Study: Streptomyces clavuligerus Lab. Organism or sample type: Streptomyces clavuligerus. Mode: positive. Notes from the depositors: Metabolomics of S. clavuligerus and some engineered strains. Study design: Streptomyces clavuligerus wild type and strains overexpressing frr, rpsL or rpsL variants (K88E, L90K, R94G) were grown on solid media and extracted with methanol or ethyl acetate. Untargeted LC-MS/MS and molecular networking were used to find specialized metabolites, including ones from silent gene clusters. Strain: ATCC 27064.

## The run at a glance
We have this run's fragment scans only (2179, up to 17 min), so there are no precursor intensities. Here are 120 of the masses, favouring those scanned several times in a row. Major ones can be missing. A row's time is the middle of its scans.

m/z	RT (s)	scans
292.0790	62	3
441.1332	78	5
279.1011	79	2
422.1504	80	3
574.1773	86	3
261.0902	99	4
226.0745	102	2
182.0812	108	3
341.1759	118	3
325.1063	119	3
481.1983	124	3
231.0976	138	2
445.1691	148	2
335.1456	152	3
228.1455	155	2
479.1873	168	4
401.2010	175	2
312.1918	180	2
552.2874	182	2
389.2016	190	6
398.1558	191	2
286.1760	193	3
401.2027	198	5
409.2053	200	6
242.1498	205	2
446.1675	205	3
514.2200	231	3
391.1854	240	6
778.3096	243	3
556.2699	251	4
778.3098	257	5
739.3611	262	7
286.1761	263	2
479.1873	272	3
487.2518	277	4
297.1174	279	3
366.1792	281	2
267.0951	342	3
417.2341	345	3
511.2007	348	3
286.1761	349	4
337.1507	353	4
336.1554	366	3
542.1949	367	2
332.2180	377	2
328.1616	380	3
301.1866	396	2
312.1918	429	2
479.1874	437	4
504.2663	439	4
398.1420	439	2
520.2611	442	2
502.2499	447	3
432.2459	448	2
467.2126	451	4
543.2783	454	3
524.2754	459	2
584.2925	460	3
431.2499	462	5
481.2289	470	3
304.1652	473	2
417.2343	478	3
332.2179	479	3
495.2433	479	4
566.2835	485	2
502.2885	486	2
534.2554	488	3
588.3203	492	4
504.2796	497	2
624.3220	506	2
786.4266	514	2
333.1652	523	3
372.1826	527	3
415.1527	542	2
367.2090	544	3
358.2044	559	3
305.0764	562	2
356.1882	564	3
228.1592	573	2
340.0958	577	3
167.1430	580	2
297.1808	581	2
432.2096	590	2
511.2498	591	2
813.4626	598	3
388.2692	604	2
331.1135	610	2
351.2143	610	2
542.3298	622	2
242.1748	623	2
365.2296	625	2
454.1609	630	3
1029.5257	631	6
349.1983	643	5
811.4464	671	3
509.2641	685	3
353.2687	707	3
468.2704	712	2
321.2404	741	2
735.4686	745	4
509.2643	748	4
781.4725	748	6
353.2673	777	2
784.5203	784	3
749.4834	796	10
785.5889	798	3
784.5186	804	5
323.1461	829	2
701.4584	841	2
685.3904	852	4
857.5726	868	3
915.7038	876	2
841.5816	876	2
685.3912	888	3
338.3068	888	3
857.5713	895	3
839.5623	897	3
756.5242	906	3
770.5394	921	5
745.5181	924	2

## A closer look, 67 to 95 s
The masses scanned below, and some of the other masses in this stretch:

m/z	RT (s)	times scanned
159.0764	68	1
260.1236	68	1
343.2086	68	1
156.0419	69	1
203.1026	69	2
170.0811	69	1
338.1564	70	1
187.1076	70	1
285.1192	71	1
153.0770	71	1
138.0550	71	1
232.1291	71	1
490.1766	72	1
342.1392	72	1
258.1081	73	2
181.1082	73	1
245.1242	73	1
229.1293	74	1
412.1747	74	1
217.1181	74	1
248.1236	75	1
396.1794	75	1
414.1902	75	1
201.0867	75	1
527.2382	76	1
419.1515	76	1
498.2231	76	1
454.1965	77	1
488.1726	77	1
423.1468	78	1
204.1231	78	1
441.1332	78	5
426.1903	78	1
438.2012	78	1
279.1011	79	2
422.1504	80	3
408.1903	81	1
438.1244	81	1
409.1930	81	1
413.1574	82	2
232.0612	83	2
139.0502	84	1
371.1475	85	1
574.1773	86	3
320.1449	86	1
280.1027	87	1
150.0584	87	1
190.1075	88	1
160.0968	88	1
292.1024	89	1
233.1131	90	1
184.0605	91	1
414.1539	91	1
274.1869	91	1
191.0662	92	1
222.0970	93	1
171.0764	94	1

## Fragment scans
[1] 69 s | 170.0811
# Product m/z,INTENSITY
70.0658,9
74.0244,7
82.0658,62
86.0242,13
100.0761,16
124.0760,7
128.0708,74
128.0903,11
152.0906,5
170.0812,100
The ion is C8H12NO3+. Class: Carboxylic acids and derivatives.
Peaks: 70.0658 C4H8N+; 74.0244 C2H4NO2+ (C6H8O lost); 82.0658 C5H8N+ (C3H4O3 lost); 86.0242 C3H4NO2+ (C5H8O lost); 100.0761 C5H10NO+ (C3H2O2 lost); 124.0760 C7H10NO+ (CH2O2 lost); 128.0708 C6H10NO2+ (C2H2O lost); 170.0812 C8H12NO3+ (precursor)

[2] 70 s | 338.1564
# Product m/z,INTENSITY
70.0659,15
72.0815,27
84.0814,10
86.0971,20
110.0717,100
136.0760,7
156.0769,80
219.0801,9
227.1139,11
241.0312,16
Fragments with one fitting formula: 156.0769 C6H10N3O2+, 136.0760 C8H10NO+, 110.0717 C5H8N3+, 86.0971 C5H12N+, 84.0814 C5H10N+.

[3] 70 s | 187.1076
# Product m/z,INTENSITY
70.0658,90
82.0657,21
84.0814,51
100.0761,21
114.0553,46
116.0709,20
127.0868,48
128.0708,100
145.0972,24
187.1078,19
The ion is C8H15N2O3+. Class: Carboxylic acids and derivatives. Possibly formed in the source.
Peaks: 70.0658 C4H8N+; 82.0657 C5H8N+; 84.0814 C5H10N+; 100.0761 C5H10NO+ (C3H5NO2 lost); 114.0553 C5H8NO2+ (C3H7NO lost); 116.0709 C5H10NO2+ (C3H5NO lost); 127.0868 C6H11N2O+ (C2H4O2 lost); 128.0708 C6H10NO2+ (C2H5NO lost); 145.0972 C6H13N2O2+ (C2H2O lost); 187.1078 C8H15N2O3+ (precursor)

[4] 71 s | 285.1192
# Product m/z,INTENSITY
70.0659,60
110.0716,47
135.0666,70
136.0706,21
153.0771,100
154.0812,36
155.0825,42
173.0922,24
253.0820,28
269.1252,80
Likely formula C11H16N4O5 ([M+H]+, ion C11H17N4O5+).
Peaks: 70.0659 C4H8N+; 110.0716 C5H8N3+; 135.0666 C6H7N4+; 153.0771 C6H9N4O+; 155.0825 C7H11N2O2+; 173.0922 C7H13N2O3+
Ranked candidates for C11H16N4O5 [M+H]+: coformycin, OCC1OC(n2cnc3c2NC=NCC3O)C(O)C1O: 24%; other: 76%

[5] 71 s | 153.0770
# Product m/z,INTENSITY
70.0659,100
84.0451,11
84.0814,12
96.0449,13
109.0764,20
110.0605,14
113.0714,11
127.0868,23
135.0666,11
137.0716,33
The ion is C6H9N4O+.
Peaks: 70.0659 C4H8N+ (C2HN3O lost); 84.0451 C4H6NO+ (C2H3N3 lost); 96.0449 C5H6NO+ (CH3N3 lost); 113.0714 C5H9N2O+ (CN2 lost); 135.0666 C6H7N4+ (H2O lost)

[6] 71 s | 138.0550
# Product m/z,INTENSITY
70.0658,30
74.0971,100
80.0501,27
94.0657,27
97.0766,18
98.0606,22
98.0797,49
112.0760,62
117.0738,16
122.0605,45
Ion formula probably C7H8NO2+. Some main peaks are unassigned, so the spectrum may be mixed.

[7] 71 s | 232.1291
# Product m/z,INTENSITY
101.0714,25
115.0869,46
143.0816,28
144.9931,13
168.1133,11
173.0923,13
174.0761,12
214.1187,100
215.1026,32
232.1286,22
Likely formula C9H17N3O4 ([M+H]+, ion C9H18N3O4+). Class: Carboxylic acids and derivatives.
Peaks: 101.0714 C4H9N2O+; 115.0869 C5H11N2O+; 143.0816 C6H11N2O2+ (C3H7NO2 lost); 168.1133 C8H14N3O+ (CH2O2 + H2O lost); 173.0923 C7H13N2O3+ (C2H5NO lost); 174.0761 C7H12NO4+ (C2H6N2 lost); 214.1187 C9H16N3O3+ (H2O lost); 215.1026 C9H15N2O4+ (NH3 lost); 232.1286 C9H18N3O4+ (precursor)

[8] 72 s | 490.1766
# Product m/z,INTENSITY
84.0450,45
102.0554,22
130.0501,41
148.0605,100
Likely magnesium adduct ion: MgC17H30N4O11+.

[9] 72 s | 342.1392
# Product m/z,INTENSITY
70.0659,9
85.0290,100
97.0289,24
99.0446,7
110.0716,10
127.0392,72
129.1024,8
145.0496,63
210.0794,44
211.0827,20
Likely formula C12H20O10 ([M+NH4]+, ion C12H24NO10+).
Peaks: 85.0290 C4H5O2+; 97.0289 C5H5O2+; 99.0446 C5H7O2+; 127.0392 C6H7O3+; 145.0496 C6H9O4+
Ranked candidates for C12H20O10 [M+NH4]+: bis-fructose 2',1:2,1'-dianhydride, OCC1OC2(COC3(CO2)OC(CO)C(O)C3O)C(O)C1O: 11%; OCC1OC(O)C(O)C(O)C1OC1OC2COC(C2O)C1O: 10%; OCC1OC2OCC3(OCC(O)C(O)C3O)OC2C(O)C1O: 10%; OCC1OC2OC3C(OC(CO)C(O)C3O)OC2C(O)C1O: 10%; OCC1OC2OCC3(OC(CO)C(O)C3O)OC2C(O)C1O: 9%; other: 50%

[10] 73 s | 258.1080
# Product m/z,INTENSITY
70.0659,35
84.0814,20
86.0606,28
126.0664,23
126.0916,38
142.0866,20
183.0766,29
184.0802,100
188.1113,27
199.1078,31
Precursor loses C2H5NO2 to 183.0766, C5H8O4 to 126.0664. Fragments with one fitting formula: 142.0866 C7H12NO2+, 126.0916 C7H12NO+, 126.0664 C5H8N3O+, 86.0606 C4H8NO+, 84.0814 C5H10N+.

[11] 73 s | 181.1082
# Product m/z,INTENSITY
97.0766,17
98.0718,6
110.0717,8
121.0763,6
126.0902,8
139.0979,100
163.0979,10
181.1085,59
Likely formula C8H12N4O ([M+H]+, ion C8H13N4O+).
Peaks: 97.0766 C5H9N2+ (C3H4N2O lost); 98.0718 C4H8N3+ (C4H5NO lost); 110.0717 C5H8N3+ (C3H5NO lost); 121.0763 C7H9N2+ (CH4N2O lost); 139.0979 C6H11N4+ (C2H2O lost); 163.0979 C8H11N4+ (H2O lost); 181.1085 C8H13N4O+ (precursor)

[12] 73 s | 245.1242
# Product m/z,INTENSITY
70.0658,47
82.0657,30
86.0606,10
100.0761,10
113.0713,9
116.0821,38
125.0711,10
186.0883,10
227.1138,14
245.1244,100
The ion is C9H17N4O4+.
Peaks: 70.0658 C4H8N+; 82.0657 C5H8N+; 86.0606 C4H8NO+; 100.0761 C5H10NO+; 113.0713 C5H9N2O+; 116.0821 C4H10N3O+; 125.0711 C6H9N2O+; 186.0883 C7H12N3O3+ (C2H5NO lost); 227.1138 C9H15N4O3+ (H2O lost); 245.1244 C9H17N4O4+ (precursor)

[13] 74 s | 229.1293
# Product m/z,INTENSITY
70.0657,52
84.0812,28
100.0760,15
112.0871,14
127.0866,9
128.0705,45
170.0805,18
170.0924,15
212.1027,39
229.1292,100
Likely formula C9H16N4O3 ([M+H]+, ion C9H17N4O3+). Class: Carboxylic acids and derivatives.
Peaks: 70.0657 C4H8N+; 84.0812 C5H10N+; 100.0760 C5H10NO+; 112.0871 C5H10N3+; 127.0866 C6H11N2O+; 128.0705 C6H10NO2+; 170.0924 C7H12N3O2+ (C2H5NO lost); 212.1027 C9H14N3O3+ (NH3 lost); 229.1292 C9H17N4O3+ (precursor)

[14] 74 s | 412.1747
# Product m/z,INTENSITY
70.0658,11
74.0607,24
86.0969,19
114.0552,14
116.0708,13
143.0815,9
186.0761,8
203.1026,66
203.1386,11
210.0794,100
Fragments with one fitting formula: 143.0815 C6H11N2O2+, 116.0708 C5H10NO2+, 114.0552 C5H8NO2+, 86.0969 C5H12N+, 74.0607 C3H8NO+, 70.0658 C4H8N+. Ranked ion formulas (unconfirmed): C15H30N3O8S+, score 0.09.

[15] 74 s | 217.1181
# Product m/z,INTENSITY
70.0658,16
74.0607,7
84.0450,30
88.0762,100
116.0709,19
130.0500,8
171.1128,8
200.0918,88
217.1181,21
Tentatively 2-amino-5-morpholin-4-yl-5-oxopentanoic acid, NC(CCC(=O)N1CCOCC1)C(=O)O (C9H16N2O4, [M+H]+). Class: Carboxylic acids and derivatives.
Peaks: 70.0658 C4H8N+; 74.0607 C3H8NO+; 84.0450 C4H6NO+; 88.0762 C4H10NO+; 116.0709 C5H10NO2+; 130.0500 C5H8NO3+ (C4H9NO lost); 171.1128 C8H15N2O2+ (CH2O2 lost); 200.0918 C9H14NO4+ (NH3 lost); 217.1181 C9H17N2O4+ (precursor)
Ranked candidates for C9H16N2O4 [M+H]+: 2-amino-5-morpholin-4-yl-5-oxopentanoic acid, NC(CCC(=O)N1CCOCC1)C(=O)O: 64%; other: 36%

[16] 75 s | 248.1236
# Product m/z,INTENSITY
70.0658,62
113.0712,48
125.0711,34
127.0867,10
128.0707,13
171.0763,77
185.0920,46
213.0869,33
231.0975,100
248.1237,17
[M+H]+ of C9H17N3O5; a weak lead is CC(NC(CCCNC(N)=O)C(=O)O)C(=O)O or something close to it. Class: Carboxylic acids and derivatives.
Peaks: 70.0658 C4H8N+; 113.0712 C5H9N2O+; 125.0711 C6H9N2O+; 127.0867 C6H11N2O+; 128.0707 C6H10NO2+; 171.0763 C7H11N2O3+ (C2H7NO2 lost); 185.0920 C8H13N2O3+ (CH5NO2 lost); 213.0869 C9H13N2O4+ (H2O + NH3 lost); 231.0975 C9H15N2O5+ (NH3 lost); 248.1237 C9H18N3O5+ (precursor)

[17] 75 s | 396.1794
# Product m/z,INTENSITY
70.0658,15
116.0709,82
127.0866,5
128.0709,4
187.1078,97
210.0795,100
Ranked ion formulas (unconfirmed): C15H30N3O7S+, score 0.54. Under C15H30N3O7S+: assigned ions: 210.0795 C7H16NO4S+, 187.1078 C8H15N2O3+, 128.0709 C6H10NO2+, 127.0866 C6H11N2O+, 116.0709 C5H10NO2+, 70.0658 C4H8N+.

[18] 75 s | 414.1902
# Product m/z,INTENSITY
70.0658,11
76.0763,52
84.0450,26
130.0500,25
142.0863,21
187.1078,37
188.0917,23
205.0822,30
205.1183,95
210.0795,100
Fragments with one fitting formula: 142.0863 C7H12NO2+, 130.0500 C5H8NO3+, 84.0450 C4H6NO+, 76.0763 C3H10NO+, 70.0658 C4H8N+.

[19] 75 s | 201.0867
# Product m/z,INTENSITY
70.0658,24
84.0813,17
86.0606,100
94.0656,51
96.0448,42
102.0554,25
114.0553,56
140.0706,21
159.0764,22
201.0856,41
The ion is C8H13N2O4+.
Peaks: 70.0658 C4H8N+; 84.0813 C5H10N+; 86.0606 C4H8NO+; 94.0656 C6H8N+; 96.0448 C5H6NO+; 102.0554 C4H8NO2+ (C4H5NO2 lost); 114.0553 C5H8NO2+ (C3H5NO2 lost); 140.0706 C7H10NO2+ (CH3NO2 lost); 159.0764 C6H11N2O3+ (C2H2O lost); 201.0856 C8H13N2O4+ (precursor)
Ranked candidates for C8H12N2O4 [M+H]+: NC(CC1CN2C(=O)CC2O1)C(=O)O: 16%; other: 84%

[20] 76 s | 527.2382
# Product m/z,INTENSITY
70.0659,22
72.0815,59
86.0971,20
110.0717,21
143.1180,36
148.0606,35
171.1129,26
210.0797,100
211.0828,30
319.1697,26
Fragments with one fitting formula: 171.1129 C8H15N2O2+, 148.0606 C5H10NO4+, 143.1180 C7H15N2O+, 110.0717 C5H8N3+, 86.0971 C5H12N+.

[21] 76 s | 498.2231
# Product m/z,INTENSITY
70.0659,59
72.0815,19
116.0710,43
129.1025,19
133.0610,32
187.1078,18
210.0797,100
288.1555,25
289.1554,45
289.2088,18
Fragments with one fitting formula: 129.1025 C6H13N2O+, 116.0710 C5H10NO2+.

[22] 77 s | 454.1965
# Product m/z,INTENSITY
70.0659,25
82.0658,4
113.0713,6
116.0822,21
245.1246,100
Fragments with one fitting formula: 116.0822 C4H10N3O+, 113.0713 C5H9N2O+.

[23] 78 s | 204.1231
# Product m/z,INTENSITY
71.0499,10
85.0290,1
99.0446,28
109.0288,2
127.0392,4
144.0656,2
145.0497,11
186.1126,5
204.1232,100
The ion is C9H18NO4+.
Peaks: 71.0499 C4H7O+; 85.0290 C4H5O2+; 99.0446 C5H7O2+; 109.0288 C6H5O2+; 127.0392 C6H7O3+; 144.0656 C6H10NO3+ (C3H8O lost); 145.0497 C6H9O4+ (C3H9N lost); 186.1126 C9H16NO3+ (H2O lost); 204.1232 C9H18NO4+ (precursor)

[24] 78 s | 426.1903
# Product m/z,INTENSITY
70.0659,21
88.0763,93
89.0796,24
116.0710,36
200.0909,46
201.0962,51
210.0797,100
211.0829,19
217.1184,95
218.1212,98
Fragments with one fitting formula: 116.0710 C5H10NO2+, 88.0763 C4H10NO+.

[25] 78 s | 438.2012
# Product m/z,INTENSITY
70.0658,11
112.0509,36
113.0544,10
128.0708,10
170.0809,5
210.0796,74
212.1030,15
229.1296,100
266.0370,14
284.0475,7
Fragments with one fitting formula: 128.0708 C6H10NO2+, 112.0509 C4H6N3O+.

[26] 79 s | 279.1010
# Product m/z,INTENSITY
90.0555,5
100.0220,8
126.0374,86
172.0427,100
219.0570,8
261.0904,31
The ion is best explained as C10H19N2O5S+.
Peaks: 90.0555 C3H8NO2+; 100.0220 C4H6NS+; 126.0374 C6H8NS+; 172.0427 C7H10NO2S+; 261.0904 C10H17N2O4S+ (H2O lost)

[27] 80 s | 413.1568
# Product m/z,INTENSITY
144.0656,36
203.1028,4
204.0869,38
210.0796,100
Fragments with one fitting formula: 144.0656 C6H10NO3+.

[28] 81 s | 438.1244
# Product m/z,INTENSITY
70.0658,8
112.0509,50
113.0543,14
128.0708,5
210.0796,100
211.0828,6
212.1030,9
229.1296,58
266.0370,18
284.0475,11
Fragments with one fitting formula: 128.0708 C6H10NO2+, 112.0509 C4H6N3O+.

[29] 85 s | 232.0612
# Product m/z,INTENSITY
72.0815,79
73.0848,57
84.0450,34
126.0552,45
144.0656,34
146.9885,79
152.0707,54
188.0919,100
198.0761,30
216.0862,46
Fragments with one fitting formula: 152.0707 C8H10NO2+, 126.0552 C6H8NO2+, 84.0450 C4H6NO+.

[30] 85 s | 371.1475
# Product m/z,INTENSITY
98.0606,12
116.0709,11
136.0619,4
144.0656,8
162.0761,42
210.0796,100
Fragments with one fitting formula: 144.0656 C6H10NO3+, 116.0709 C5H10NO2+, 98.0606 C5H8NO+.

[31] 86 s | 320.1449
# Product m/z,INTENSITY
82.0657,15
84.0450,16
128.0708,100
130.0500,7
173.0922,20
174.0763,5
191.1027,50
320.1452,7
Tentatively gamma-glutamyl-meso-diaminopimelic acid, NC(CCCC(NC(=O)CCC(N)C(=O)O)C(=O)O)C(=O)O (C12H21N3O7, [M+H]+). Class: Carboxylic acids and derivatives.
Peaks: 82.0657 C5H8N+; 84.0450 C4H6NO+; 128.0708 C6H10NO2+; 130.0500 C5H8NO3+; 173.0922 C7H13N2O3+; 174.0763 C7H12NO4+; 191.1027 C7H15N2O4+; 320.1452 C12H22N3O7+ (precursor)
Ranked candidates for C12H21N3O7 [M+H]+: gamma-glutamyl-meso-diaminopimelic acid, NC(CCCC(NC(=O)CCC(N)C(=O)O)C(=O)O)C(=O)O: 68%; NC(CCCC(N)C(=O)OC(=O)C(N)CCC(=O)O)C(=O)O: 4%; other: 28%

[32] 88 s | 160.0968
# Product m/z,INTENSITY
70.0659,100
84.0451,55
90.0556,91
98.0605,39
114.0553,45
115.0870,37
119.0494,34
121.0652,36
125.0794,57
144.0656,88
Likely formula C7H13NO3 ([M+H]+, ion C7H14NO3+).
Peaks: 70.0659 C4H8N+ (C3H6O3 lost); 84.0451 C4H6NO+ (C3H8O2 lost); 90.0556 C3H8NO2+ (C4H6O lost); 98.0605 C5H8NO+ (C2H6O2 lost); 114.0553 C5H8NO2+ (C2H6O lost); 144.0656 C6H10NO3+ (CH4 lost)

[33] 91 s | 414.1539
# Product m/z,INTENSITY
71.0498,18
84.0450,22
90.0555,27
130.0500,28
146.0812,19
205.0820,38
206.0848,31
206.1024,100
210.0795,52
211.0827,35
Fragments with one fitting formula: 146.0812 C6H12NO3+, 130.0500 C5H8NO3+, 90.0555 C3H8NO2+, 84.0450 C4H6NO+, 71.0498 C4H7O+.

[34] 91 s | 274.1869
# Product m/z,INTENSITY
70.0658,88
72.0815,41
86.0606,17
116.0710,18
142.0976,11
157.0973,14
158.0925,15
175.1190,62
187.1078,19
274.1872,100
Likely formula C11H23N5O3 ([M+H]+, ion C11H24N5O3+). Class: Carboxylic acids and derivatives.
Peaks: 70.0658 C4H8N+; 72.0815 C4H10N+; 86.0606 C4H8NO+; 116.0710 C5H10NO2+; 142.0976 C6H12N3O+; 157.0973 C7H13N2O2+; 158.0925 C6H12N3O2+; 175.1190 C6H15N4O2+ (C5H9NO lost); 187.1078 C8H15N2O3+ (C3H9N3 lost); 274.1872 C11H24N5O3+ (precursor)

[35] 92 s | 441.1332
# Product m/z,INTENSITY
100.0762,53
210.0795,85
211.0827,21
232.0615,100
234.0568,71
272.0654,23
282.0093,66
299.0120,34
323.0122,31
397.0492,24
Ion formula probably C14H30N2NaO8S2+. A better scan would help confirm this.
Peaks: 100.0762 C5H10NO+; 210.0795 C7H16NO4S+; 272.0654 C11H16N2O2S2+•

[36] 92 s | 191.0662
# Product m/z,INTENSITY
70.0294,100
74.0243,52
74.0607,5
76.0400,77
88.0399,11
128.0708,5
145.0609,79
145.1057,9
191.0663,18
Tentatively H-ASP(GLY-OH)-OH, NC(CC(=O)NCC(=O)O)C(=O)O (C6H10N2O5, [M+H]+). Class: Carboxylic acids and derivatives.
Peaks: 70.0294 C3H4NO+; 74.0243 C2H4NO2+; 74.0607 C3H8NO+; 76.0400 C2H6NO2+; 88.0399 C3H6NO2+; 145.0609 C5H9N2O3+ (CH2O2 lost); 191.0663 C6H11N2O5+ (precursor)
Ranked candidates for C6H10N2O5 [M+H]+: H-ASP(GLY-OH)-OH, NC(CC(=O)NCC(=O)O)C(=O)O: 56%; NC(CC(=O)O)C(=O)NCC(=O)O: 8%; other: 36%

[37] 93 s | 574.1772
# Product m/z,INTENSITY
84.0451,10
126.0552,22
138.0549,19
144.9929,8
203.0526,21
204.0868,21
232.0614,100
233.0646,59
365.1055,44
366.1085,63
Fragments with one fitting formula: 138.0549 C7H8NO2+, 126.0552 C6H8NO2+, 84.0451 C4H6NO+.

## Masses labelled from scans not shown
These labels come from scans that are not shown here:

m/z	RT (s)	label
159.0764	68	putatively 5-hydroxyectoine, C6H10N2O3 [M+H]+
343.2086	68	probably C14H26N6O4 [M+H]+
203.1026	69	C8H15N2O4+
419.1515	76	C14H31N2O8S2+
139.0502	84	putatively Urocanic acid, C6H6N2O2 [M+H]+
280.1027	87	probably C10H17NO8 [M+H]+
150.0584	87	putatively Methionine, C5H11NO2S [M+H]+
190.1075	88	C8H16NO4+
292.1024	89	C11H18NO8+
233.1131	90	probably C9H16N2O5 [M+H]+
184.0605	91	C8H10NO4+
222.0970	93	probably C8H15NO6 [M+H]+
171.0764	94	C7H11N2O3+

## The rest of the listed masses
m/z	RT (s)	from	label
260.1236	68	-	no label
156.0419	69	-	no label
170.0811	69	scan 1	C8H12NO3+
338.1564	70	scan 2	no label
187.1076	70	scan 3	C8H15N2O3+
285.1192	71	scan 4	probably C11H16N4O5 [M+H]+
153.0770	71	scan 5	C6H9N4O+
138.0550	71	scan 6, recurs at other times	tentatively C7H8NO2+ (the spectrum may be mixed) (perhaps background, or a peak's tail)
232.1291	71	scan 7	probably C9H17N3O4 [M+H]+
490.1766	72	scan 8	probably a magnesium adduct ion
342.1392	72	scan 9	probably C12H20O10 [M+NH4]+
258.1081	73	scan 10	no label
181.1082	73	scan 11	probably C8H12N4O [M+H]+
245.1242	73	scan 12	C9H17N4O4+
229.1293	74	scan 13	probably C9H16N4O3 [M+H]+
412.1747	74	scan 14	no label
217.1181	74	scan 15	tentatively 2-amino-5-morpholin-4-yl-5-oxopentanoic acid, C9H16N2O4 [M+H]+
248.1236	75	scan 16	tentatively CC(NC(CCCNC(N)=O)C(=O)O)C(=O)O or an isomer, C9H17N3O5 [M+H]+
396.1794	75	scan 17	no label
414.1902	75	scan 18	no label
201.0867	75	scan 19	C8H13N2O4+
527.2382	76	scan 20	no label
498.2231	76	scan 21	no label
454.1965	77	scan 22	no label
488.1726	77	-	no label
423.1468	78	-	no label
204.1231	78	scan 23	C9H18NO4+
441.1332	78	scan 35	tentatively C14H30N2NaO8S2+
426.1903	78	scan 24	no label
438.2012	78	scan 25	no label
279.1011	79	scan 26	C10H19N2O5S+
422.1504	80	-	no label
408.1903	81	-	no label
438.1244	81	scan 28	no label
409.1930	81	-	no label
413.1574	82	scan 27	no label
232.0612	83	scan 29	no label
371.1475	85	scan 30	no label
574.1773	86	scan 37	no label
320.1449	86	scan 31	tentatively gamma-glutamyl-meso-diaminopimelic acid, C12H21N3O7 [M+H]+
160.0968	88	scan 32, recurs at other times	probably C7H13NO3 [M+H]+ (perhaps background, or a peak's tail)
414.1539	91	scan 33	no label
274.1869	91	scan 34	probably C11H23N5O3 [M+H]+
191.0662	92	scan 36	tentatively H-ASP(GLY-OH)-OH, C6H10N2O5 [M+H]+